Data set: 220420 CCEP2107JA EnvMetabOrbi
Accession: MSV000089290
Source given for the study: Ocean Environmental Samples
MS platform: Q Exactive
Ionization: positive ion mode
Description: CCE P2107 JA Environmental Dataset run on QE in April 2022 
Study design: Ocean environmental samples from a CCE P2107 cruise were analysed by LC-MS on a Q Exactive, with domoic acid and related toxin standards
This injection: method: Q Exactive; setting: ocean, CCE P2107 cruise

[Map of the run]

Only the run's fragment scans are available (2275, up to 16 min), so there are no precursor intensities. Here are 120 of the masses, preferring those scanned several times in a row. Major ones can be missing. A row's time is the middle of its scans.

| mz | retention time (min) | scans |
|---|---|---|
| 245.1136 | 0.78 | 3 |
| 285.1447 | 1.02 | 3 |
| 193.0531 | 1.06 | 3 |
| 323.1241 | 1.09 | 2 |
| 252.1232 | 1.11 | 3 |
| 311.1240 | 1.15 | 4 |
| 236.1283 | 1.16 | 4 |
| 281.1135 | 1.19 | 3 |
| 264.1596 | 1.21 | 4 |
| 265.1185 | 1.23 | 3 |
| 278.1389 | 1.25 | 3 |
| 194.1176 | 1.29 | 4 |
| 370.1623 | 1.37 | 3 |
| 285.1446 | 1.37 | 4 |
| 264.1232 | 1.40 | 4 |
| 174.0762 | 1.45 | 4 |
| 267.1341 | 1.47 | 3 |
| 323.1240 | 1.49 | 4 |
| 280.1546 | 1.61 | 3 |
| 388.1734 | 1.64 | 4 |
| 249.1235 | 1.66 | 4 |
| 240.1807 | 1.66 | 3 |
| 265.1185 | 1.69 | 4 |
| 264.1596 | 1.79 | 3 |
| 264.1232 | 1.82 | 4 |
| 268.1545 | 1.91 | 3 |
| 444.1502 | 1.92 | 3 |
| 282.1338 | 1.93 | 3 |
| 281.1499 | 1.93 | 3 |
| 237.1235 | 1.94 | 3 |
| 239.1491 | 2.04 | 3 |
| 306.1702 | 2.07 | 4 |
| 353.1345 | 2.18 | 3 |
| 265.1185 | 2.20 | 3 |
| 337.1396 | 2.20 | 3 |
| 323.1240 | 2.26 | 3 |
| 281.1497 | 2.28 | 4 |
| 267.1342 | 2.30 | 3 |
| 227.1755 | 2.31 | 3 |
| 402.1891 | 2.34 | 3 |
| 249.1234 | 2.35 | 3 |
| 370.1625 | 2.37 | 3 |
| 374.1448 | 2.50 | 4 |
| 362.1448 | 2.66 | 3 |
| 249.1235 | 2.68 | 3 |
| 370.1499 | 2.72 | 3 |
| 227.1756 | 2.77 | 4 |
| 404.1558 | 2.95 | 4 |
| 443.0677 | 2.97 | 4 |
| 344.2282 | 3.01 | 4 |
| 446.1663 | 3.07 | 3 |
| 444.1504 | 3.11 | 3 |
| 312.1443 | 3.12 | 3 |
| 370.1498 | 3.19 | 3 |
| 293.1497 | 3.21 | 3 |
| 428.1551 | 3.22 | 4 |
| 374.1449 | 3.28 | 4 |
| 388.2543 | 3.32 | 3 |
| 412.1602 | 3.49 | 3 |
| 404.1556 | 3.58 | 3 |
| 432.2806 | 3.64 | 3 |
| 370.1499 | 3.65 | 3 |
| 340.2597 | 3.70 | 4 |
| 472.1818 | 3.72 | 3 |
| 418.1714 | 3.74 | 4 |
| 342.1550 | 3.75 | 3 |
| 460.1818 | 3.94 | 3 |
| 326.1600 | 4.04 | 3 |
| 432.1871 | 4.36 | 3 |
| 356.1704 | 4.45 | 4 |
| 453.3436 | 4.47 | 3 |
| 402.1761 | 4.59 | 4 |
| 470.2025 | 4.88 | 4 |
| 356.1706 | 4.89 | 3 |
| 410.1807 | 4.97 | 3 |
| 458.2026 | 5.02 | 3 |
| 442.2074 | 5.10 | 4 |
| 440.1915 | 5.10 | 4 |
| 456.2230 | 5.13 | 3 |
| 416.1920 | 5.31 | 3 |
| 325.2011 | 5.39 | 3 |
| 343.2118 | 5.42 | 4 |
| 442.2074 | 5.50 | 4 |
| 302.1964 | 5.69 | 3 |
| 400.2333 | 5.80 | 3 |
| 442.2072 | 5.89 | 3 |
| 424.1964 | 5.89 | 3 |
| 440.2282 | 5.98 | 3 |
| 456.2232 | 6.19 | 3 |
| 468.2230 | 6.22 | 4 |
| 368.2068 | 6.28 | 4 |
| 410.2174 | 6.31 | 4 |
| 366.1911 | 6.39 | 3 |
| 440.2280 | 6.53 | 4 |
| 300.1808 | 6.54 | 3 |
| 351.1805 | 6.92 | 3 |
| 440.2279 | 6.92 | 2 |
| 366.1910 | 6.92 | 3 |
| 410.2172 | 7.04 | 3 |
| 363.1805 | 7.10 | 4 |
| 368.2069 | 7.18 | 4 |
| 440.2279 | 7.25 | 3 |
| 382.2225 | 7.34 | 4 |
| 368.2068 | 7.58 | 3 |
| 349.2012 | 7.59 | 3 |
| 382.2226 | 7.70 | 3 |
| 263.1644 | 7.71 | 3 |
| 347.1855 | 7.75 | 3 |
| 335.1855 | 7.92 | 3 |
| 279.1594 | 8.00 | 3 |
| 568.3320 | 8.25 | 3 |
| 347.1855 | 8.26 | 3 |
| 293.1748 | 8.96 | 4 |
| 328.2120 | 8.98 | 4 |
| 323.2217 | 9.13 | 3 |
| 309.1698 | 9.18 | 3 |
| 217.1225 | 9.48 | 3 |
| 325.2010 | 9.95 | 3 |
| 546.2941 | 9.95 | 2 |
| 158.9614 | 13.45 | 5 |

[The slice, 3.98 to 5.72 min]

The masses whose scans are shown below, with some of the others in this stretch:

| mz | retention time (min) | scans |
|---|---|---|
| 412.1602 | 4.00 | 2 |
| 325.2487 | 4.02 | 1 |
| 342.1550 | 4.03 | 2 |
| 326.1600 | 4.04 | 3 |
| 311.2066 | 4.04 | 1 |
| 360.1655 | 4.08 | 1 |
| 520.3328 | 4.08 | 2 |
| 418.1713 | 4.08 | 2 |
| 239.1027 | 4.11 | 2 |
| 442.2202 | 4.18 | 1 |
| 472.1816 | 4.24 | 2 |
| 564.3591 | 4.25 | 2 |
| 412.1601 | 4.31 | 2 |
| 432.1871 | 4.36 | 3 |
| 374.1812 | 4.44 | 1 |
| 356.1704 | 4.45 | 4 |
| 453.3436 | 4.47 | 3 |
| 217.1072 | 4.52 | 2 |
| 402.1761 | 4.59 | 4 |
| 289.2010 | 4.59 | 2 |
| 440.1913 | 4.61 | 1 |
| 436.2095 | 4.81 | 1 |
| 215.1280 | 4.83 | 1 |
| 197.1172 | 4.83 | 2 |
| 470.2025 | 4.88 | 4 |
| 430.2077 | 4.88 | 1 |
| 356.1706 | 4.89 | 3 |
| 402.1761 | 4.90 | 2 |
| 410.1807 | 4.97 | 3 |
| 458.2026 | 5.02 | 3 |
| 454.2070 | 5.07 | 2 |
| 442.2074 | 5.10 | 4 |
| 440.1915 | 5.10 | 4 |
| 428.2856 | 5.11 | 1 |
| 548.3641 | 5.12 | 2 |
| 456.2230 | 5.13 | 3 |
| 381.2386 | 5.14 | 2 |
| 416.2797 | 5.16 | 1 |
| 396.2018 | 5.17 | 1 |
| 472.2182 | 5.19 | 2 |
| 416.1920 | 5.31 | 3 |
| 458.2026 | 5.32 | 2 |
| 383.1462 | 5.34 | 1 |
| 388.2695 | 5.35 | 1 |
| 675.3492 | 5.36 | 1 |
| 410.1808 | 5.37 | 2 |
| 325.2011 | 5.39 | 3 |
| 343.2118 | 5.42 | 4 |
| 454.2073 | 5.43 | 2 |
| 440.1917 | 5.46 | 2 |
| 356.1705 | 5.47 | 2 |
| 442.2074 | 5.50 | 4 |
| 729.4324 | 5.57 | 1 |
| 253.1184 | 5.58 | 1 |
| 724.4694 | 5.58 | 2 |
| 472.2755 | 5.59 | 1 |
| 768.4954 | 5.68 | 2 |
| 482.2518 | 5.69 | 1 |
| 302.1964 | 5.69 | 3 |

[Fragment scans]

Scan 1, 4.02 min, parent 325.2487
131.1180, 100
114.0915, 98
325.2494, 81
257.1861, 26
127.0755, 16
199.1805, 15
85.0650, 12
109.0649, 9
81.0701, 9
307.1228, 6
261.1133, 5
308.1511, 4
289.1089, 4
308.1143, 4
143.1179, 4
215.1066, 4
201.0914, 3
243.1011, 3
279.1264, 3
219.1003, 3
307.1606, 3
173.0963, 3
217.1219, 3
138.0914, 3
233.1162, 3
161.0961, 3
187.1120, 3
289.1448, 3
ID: The ion is C18H33N2O3+.
Peaks:
m/z 325.2494 C18H33N2O3+ precursor
m/z 257.1861 C13H25N2O3+ (C5H8 lost)
m/z 199.1805 C11H23N2O+
m/z 131.1180 C6H15N2O+
m/z 127.0755 C7H11O2+
m/z 114.0915 C6H12NO+
m/z 109.0649 C7H9O+
m/z 85.0650 C5H9O+
m/z 81.0701 C6H9+

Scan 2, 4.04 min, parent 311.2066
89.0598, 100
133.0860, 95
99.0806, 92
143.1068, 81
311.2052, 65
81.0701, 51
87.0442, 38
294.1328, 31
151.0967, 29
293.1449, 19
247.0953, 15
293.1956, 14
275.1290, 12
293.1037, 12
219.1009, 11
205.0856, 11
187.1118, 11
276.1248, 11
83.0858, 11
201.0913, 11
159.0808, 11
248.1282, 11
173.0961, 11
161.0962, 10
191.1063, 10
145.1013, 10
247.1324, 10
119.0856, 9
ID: Ion C14H31O7+, likely [M+H]+ of C14H30O7; structure open.
Peaks:
m/z 311.2052 C14H31O7+ precursor
m/z 293.1956 C14H29O6+ (H2O lost)
m/z 161.0962 C11H13O+
m/z 159.0808 C11H11O+
m/z 151.0967 C6H15O4+
m/z 145.1013 C11H13+
m/z 143.1068 C8H15O2+
m/z 133.0860 C6H13O3+
m/z 119.0856 C9H11+
m/z 99.0806 C6H11O+
m/z 89.0598 C4H9O2+
m/z 87.0442 C4H7O2+
m/z 83.0858 C6H11+
m/z 81.0701 C6H9+

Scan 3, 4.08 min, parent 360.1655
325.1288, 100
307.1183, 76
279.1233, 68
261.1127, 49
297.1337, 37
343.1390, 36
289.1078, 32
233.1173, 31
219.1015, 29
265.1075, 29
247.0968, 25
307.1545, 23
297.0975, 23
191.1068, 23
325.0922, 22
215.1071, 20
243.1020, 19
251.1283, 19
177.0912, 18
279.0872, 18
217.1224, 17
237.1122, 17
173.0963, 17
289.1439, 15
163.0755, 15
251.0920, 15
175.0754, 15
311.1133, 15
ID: Ion C16H26NO8+, likely [M+NH4]+ of C16H22O8; structure open.
Peaks:
m/z 343.1390 C16H23O8+ (NH3 lost)
m/z 325.1288 C16H21O7+ (H2O + NH3 lost)
m/z 311.1133 C15H19O7+
m/z 307.1183 C16H19O6+ (2 H2O + NH3 lost)
m/z 297.1337 C15H21O6+ (CH5NO2 lost)
m/z 297.0975 C14H17O7+
m/z 289.1078 C16H17O5+
m/z 279.1233 C15H19O5+
m/z 279.0872 C14H15O6+
m/z 265.1075 C14H17O5+
m/z 261.1127 C15H17O4+
m/z 251.1283 C14H19O4+
m/z 251.0920 C13H15O5+
m/z 247.0968 C14H15O4+
m/z 243.1020 C15H15O3+
m/z 237.1122 C13H17O4+
m/z 233.1173 C14H17O3+
m/z 219.1015 C13H15O3+
m/z 217.1224 C14H17O2+
m/z 215.1071 C14H15O2+
m/z 191.1068 C12H15O2+
m/z 177.0912 C11H13O2+
m/z 175.0754 C11H11O2+
m/z 173.0963 C12H13O+
m/z 163.0755 C10H11O2+

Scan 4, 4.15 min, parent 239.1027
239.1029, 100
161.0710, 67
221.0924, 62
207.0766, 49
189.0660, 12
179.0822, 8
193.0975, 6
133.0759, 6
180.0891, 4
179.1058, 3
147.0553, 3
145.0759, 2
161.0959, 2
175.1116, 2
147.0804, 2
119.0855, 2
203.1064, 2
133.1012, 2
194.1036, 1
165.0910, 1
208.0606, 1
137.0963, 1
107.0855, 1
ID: Ion C11H15N2O4+, likely [M+H]+ of C11H14N2O4; structure open.
Candidates for C11H14N2O4 [M+H]+, with the chance of each:
18% 3-[5-(3-methoxy-3-oxopropyl)pyrazin-2-yl]propanoic acid, COC(=O)CCc1cnc(CCC(=O)O)cn1
82% not listed
Peaks:
m/z 239.1029 C11H15N2O4+ precursor
m/z 221.0924 C11H13N2O3+ (H2O lost)
m/z 207.0766 C10H11N2O3+ (CH4O lost)
m/z 193.0975 C10H13N2O2+ (CH2O2 lost)
m/z 189.0660 C10H9N2O2+
m/z 179.0822 C9H11N2O2+ (C2H4O2 lost)
m/z 161.0710 C9H9N2O+ (C2H6O3 lost)
m/z 147.0553 C8H7N2O+ (C3H8O3 lost)
m/z 133.0759 C8H9N2+

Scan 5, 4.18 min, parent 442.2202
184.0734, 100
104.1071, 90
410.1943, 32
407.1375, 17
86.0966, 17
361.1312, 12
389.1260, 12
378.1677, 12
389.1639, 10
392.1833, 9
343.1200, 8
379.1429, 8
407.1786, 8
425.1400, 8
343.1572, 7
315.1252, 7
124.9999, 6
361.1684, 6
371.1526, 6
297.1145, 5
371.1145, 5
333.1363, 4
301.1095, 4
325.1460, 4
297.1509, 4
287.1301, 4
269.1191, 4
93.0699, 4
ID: The ion is C18H37NO9P+. Class: Glycerophospholipids.
Peaks:
m/z 410.1943 C17H33NO8P+ (CH4O lost)
m/z 392.1833 C17H31NO7P+
m/z 378.1677 C16H29NO7P+
m/z 184.0734 C5H15NO4P+
m/z 124.9999 C2H6O4P+
m/z 104.1071 C5H14NO+
m/z 86.0966 C5H12N+

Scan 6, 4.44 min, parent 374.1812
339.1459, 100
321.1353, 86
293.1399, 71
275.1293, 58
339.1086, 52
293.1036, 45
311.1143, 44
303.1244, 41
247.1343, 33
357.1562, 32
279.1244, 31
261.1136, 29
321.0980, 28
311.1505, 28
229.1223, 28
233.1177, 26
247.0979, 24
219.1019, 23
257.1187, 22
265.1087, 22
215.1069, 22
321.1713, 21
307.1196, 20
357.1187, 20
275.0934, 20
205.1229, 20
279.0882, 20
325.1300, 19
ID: Ion C17H28NO8+, likely [M+NH4]+ of C17H24O8; structure open.

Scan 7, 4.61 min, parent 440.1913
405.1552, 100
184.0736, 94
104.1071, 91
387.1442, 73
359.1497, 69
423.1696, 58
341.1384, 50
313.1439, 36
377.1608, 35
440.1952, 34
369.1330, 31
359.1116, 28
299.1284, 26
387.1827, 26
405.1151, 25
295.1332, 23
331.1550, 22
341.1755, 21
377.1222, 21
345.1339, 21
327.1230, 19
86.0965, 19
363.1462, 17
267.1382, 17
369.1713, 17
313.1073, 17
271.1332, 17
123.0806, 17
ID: Neutral losses: H2O + NH3 to 405.1552. Low-mass fragments fit 123.0806 C8H11O+, 104.1071 C5H14NO+, 86.0965 C5H12N+. Tentative formulas, best first: C21H30NO9+ 0.39.

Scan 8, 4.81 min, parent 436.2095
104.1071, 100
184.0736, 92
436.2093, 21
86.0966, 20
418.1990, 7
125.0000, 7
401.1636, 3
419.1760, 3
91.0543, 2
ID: Ion formula probably C19H35NO8P+.
Peaks:
m/z 436.2093 C19H35NO8P+ precursor
m/z 418.1990 C19H33NO7P+ (H2O lost)
m/z 184.0736 C5H15NO4P+
m/z 125.0000 C2H6O4P+
m/z 104.1071 C5H14NO+
m/z 86.0966 C5H12N+

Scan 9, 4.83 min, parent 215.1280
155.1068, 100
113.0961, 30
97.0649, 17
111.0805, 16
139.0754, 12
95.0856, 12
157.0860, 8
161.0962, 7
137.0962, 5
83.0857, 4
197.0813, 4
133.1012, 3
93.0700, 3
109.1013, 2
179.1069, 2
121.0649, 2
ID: Tentatively 8,10-dioxoundecanoic acid, CC(=O)CC(=O)CCCCCCC(=O)O (C11H18O4, [M+H]+). Class: Keto acids and derivatives.
Candidates for C11H18O4 [M+H]+, with the chance of each:
60% 8,10-dioxoundecanoic acid, CC(=O)CC(=O)CCCCCCC(=O)O
3% 6,8-dioxononyl acetate, CC(=O)CC(=O)CCCCCOC(C)=O
37% not listed
Peaks:
m/z 161.0962 C11H13O+ (3 H2O lost)
m/z 157.0860 C8H13O3+ (C3H6O lost)
m/z 155.1068 C9H15O2+ (C2H4O2 lost)
m/z 139.0754 C8H11O2+ (C3H8O2 lost)
m/z 137.0962 C9H13O+ (C2H6O3 lost)
m/z 113.0961 C7H13O+
m/z 111.0805 C7H11O+
m/z 97.0649 C6H9O+
m/z 95.0856 C7H11+
m/z 83.0857 C6H11+

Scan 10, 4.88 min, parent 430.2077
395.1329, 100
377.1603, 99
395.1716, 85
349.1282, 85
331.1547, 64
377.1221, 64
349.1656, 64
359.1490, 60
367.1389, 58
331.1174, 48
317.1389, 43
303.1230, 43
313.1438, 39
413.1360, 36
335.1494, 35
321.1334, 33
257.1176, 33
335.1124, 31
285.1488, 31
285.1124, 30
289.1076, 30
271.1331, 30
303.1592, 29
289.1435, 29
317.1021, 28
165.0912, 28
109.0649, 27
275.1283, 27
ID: Ion C20H32NO9+, likely [M+NH4]+ of C20H28O9; structure open.
Peaks:
m/z 395.1716 C20H27O8+ (H2O + NH3 lost)
m/z 377.1603 C20H25O7+ (2 H2O + NH3 lost)
m/z 367.1389 C18H23O8+
m/z 359.1490 C20H23O6+
m/z 349.1656 C19H25O6+
m/z 349.1282 C18H21O7+
m/z 335.1494 C18H23O6+
m/z 335.1124 C17H19O7+
m/z 331.1547 C19H23O5+
m/z 331.1174 C18H19O6+
m/z 321.1334 C17H21O6+
m/z 317.1389 C18H21O5+
m/z 317.1021 C17H17O6+
m/z 313.1438 C19H21O4+
m/z 303.1592 C18H23O4+
m/z 303.1230 C17H19O5+
m/z 289.1435 C17H21O4+
m/z 285.1488 C18H21O3+
m/z 285.1124 C17H17O4+
m/z 271.1331 C17H19O3+
m/z 165.0912 C10H13O2+
m/z 109.0649 C7H9O+

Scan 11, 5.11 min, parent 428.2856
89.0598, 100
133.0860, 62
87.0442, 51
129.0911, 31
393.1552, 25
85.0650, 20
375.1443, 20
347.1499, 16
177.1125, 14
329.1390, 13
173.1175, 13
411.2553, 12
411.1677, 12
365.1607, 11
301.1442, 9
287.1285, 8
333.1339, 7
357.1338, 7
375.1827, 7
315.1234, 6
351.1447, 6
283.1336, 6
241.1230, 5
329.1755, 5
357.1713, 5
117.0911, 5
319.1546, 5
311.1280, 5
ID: Tentatively C=CCOCCOCCOCCOCCOCCOCCOCCOCCO or a related isomer (C19H38O9, [M+NH4]+). Class: Organooxygen compounds.
Candidates for C19H38O9 [M+NH4]+, with the chance of each:
33% C=CCOCCOCCOCCOCCOCCOCCOCCOCCO
5% C=C(C)OCCOCCOCCOCCOCCOCCOCCOCCO
62% not listed
Peaks:
m/z 177.1125 C8H17O4+
m/z 173.1175 C9H17O3+
m/z 133.0860 C6H13O3+
m/z 129.0911 C7H13O2+
m/z 117.0911 C6H13O2+
m/z 89.0598 C4H9O2+
m/z 87.0442 C4H7O2+
m/z 85.0650 C5H9O+

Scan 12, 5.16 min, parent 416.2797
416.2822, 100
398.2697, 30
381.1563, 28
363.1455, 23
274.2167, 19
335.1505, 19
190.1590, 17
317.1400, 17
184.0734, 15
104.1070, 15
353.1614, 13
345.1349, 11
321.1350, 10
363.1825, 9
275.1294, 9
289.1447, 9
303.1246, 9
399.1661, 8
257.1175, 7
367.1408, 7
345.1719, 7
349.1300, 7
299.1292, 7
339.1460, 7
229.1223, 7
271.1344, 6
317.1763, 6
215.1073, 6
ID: Neutral losses: H2O to 398.2697. Low-mass fragments fit 104.1070 C5H14NO+.

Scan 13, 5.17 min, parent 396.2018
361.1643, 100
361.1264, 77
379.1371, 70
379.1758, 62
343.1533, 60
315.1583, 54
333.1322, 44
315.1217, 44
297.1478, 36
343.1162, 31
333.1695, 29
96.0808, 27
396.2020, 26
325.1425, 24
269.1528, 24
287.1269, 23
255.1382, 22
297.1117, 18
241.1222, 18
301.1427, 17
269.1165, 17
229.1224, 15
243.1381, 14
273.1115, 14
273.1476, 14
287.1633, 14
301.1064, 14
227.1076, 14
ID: The ion is C20H30NO7+.

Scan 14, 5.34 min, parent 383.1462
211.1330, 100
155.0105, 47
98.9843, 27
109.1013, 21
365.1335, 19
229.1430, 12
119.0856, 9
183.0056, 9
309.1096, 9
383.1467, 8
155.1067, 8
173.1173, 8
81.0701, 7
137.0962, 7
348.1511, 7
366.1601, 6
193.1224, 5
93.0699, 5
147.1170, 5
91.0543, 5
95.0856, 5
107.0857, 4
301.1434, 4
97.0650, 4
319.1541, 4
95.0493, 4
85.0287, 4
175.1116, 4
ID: Ion formula probably C20H24NaO6+.
Peaks:
m/z 383.1467 C20H24NaO6+ precursor
m/z 309.1096 C17H18NaO4+ (C3H6O2 lost)
m/z 301.1434 C18H21O4+ (C2H3NaO2 lost)
m/z 229.1430 C12H21O4+
m/z 211.1330 C12H19O3+
m/z 193.1224 C12H17O2+
m/z 173.1173 C9H17O3+
m/z 155.1067 C9H15O2+
m/z 147.1170 C11H15+
m/z 137.0962 C9H13O+
m/z 119.0856 C9H11+
m/z 109.1013 C8H13+
m/z 107.0857 C8H11+
m/z 95.0856 C7H11+
m/z 93.0699 C7H9+
m/z 91.0543 C7H7+
m/z 81.0701 C6H9+

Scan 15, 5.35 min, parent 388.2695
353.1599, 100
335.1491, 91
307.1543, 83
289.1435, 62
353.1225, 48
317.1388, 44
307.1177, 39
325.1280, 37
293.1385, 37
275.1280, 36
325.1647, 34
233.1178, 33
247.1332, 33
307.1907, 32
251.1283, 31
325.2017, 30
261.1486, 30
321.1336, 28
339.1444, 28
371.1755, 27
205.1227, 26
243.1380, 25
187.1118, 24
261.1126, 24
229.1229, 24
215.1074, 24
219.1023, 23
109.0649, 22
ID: Ion formula probably C20H38NO6+. The call may need more than this one scan. Some main peaks are unassigned, so the spectrum may be mixed.

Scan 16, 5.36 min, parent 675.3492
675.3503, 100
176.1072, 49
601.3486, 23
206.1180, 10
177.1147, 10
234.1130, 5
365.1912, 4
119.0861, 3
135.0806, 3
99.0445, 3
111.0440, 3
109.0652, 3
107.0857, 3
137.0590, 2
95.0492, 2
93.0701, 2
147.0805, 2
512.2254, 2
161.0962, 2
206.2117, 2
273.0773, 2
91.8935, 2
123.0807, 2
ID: Neutral losses: C2H2O3 to 601.3486. Low-mass fragments fit 135.0806 C9H11O+, 119.0861 C9H11+, 111.0440 C6H7O2+, 109.0652 C7H9O+, 107.0857 C8H11+, 99.0445 C5H7O2+. Tentative formulas, best first: C35H51N2O11+ 0.31.

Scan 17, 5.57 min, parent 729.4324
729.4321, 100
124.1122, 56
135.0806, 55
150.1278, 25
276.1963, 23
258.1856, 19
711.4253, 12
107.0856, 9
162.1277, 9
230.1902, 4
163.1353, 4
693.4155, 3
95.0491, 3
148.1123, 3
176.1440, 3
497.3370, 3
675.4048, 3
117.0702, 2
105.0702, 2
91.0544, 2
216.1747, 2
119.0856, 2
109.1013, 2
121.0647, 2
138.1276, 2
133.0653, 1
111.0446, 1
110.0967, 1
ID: Ion formula probably C40H61N2O10+.
Peaks:
m/z 729.4321 C40H61N2O10+ precursor
m/z 497.3370 C30H45N2O4+
m/z 276.1963 C17H26NO2+
m/z 258.1856 C17H24NO+
m/z 230.1902 C16H24N+
m/z 176.1440 C12H18N+
m/z 162.1277 C11H16N+
m/z 150.1278 C10H16N+
m/z 148.1123 C10H14N+
m/z 135.0806 C9H11O+
m/z 124.1122 C8H14N+
m/z 117.0702 C9H9+
m/z 107.0856 C8H11+
m/z 105.0702 C8H9+
m/z 95.0491 C6H7O+

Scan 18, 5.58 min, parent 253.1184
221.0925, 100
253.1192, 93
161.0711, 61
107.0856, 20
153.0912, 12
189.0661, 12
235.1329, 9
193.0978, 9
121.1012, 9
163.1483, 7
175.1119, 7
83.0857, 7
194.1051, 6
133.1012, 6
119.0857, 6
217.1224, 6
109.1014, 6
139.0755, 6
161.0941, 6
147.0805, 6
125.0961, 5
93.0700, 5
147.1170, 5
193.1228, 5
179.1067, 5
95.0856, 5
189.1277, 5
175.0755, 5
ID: Ion C12H17N2O4+, likely [M+H]+ of C12H16N2O4; structure open.
Peaks:
m/z 253.1192 C12H17N2O4+ precursor
m/z 221.0925 C11H13N2O3+ (CH4O lost)
m/z 193.0978 C10H13N2O2+ (C2H4O2 lost)
m/z 189.0661 C10H9N2O2+
m/z 179.1067 C11H15O2+ (CH2N2O2 lost)
m/z 175.0755 C11H11O2+ (CH6N2O2 lost)
m/z 161.0711 C9H9N2O+ (C3H8O3 lost)
m/z 153.0912 C9H13O2+
m/z 147.1170 C11H15+
m/z 147.0805 C10H11O+
m/z 139.0755 C8H11O2+
m/z 133.1012 C10H13+
m/z 125.0961 C8H13O+
m/z 121.1012 C9H13+
m/z 119.0857 C9H11+
m/z 109.1014 C8H13+
m/z 107.0856 C8H11+
m/z 95.0856 C7H11+
m/z 93.0700 C7H9+
m/z 83.0857 C6H11+

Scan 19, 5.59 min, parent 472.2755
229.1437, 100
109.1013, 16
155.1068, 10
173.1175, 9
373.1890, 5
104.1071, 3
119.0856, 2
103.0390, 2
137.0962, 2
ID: Ion formula probably C20H42NO11+.
Peaks:
m/z 229.1437 C12H21O4+
m/z 173.1175 C9H17O3+
m/z 155.1068 C9H15O2+
m/z 109.1013 C8H13+

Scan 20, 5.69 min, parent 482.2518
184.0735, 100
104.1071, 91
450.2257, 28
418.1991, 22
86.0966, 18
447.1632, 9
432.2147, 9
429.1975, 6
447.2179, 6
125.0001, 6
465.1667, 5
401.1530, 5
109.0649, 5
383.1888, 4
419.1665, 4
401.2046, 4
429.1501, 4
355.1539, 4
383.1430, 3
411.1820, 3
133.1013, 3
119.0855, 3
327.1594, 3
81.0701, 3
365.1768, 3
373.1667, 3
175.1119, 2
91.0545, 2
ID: Neutral losses: CH4O to 450.2257. Low-mass fragments fit 104.1071 C5H14NO+, 86.0966 C5H12N+. Tentative formulas, best first: C21H41NO9P+ 0.47; C26H37NNaO6+ 0.17; C23H41KNO7+ 0.14.

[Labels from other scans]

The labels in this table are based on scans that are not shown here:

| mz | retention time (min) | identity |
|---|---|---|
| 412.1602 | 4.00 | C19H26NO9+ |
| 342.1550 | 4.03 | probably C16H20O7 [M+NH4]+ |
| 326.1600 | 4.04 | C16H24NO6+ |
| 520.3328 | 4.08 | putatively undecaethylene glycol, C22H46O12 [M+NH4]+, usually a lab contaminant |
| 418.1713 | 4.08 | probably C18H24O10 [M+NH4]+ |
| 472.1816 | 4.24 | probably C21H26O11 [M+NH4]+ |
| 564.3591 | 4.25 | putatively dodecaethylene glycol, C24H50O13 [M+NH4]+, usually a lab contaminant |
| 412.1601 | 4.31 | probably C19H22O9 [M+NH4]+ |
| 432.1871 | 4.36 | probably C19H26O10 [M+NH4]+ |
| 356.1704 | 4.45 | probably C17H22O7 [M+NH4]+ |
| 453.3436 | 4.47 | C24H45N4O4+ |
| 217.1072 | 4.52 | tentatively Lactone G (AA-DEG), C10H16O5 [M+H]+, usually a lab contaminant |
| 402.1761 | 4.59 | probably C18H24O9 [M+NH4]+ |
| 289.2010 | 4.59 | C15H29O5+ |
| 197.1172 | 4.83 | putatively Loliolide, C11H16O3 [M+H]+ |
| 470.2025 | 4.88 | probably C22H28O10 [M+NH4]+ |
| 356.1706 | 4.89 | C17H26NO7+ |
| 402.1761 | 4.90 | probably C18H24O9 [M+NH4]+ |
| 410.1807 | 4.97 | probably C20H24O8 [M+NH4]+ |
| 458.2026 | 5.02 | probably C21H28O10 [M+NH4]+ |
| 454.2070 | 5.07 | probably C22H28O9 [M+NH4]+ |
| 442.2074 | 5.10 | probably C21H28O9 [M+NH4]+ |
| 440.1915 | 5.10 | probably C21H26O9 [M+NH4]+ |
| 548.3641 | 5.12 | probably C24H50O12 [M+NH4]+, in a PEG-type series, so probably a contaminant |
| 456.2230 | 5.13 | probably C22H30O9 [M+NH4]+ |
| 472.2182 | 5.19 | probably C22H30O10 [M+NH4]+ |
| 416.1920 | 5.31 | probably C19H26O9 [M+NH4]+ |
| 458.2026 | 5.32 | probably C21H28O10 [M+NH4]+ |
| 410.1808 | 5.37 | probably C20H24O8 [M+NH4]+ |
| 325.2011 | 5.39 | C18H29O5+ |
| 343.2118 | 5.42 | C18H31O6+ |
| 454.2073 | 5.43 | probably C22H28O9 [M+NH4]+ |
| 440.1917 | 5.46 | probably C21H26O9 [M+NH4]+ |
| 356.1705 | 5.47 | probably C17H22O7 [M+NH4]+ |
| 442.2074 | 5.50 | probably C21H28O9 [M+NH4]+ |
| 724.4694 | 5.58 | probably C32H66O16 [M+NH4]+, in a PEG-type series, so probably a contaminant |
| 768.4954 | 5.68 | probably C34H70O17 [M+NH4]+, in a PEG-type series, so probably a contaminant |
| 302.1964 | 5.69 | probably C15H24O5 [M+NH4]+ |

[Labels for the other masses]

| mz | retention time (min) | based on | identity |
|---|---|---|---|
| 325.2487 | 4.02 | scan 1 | C18H33N2O3+ |
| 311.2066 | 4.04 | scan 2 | probably C14H30O7 [M+H]+ |
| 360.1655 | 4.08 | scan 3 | probably C16H22O8 [M+NH4]+ |
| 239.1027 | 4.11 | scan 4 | probably C11H14N2O4 [M+H]+ |
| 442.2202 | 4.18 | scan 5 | C18H37NO9P+ |
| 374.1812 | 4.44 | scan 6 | probably C17H24O8 [M+NH4]+ |
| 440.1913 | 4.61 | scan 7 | unknown |
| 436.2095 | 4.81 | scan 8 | tentatively C19H35NO8P+ |
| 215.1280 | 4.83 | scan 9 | tentatively 8,10-dioxoundecanoic acid, C11H18O4 [M+H]+ |
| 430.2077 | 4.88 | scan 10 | probably C20H28O9 [M+NH4]+ |
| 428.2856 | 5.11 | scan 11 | tentatively C=CCOCCOCCOCCOCCOCCOCCOCCOCCO or an isomer, C19H38O9 [M+NH4]+, usually a lab contaminant |
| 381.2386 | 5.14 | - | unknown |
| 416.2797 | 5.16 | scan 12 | unknown |
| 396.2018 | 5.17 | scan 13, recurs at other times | probably C20H30NO7+ (perhaps background, or a peak's tail) |
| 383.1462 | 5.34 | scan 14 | tentatively C20H24NaO6+ |
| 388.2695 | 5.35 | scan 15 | tentatively C20H38NO6+ (the spectrum may be mixed) |
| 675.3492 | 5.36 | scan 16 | unknown |
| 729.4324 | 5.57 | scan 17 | tentatively C40H61N2O10+ |
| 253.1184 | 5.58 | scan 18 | probably C12H16N2O4 [M+H]+ |
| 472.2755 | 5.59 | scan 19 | tentatively C20H42NO11+ |
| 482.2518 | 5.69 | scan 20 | unknown |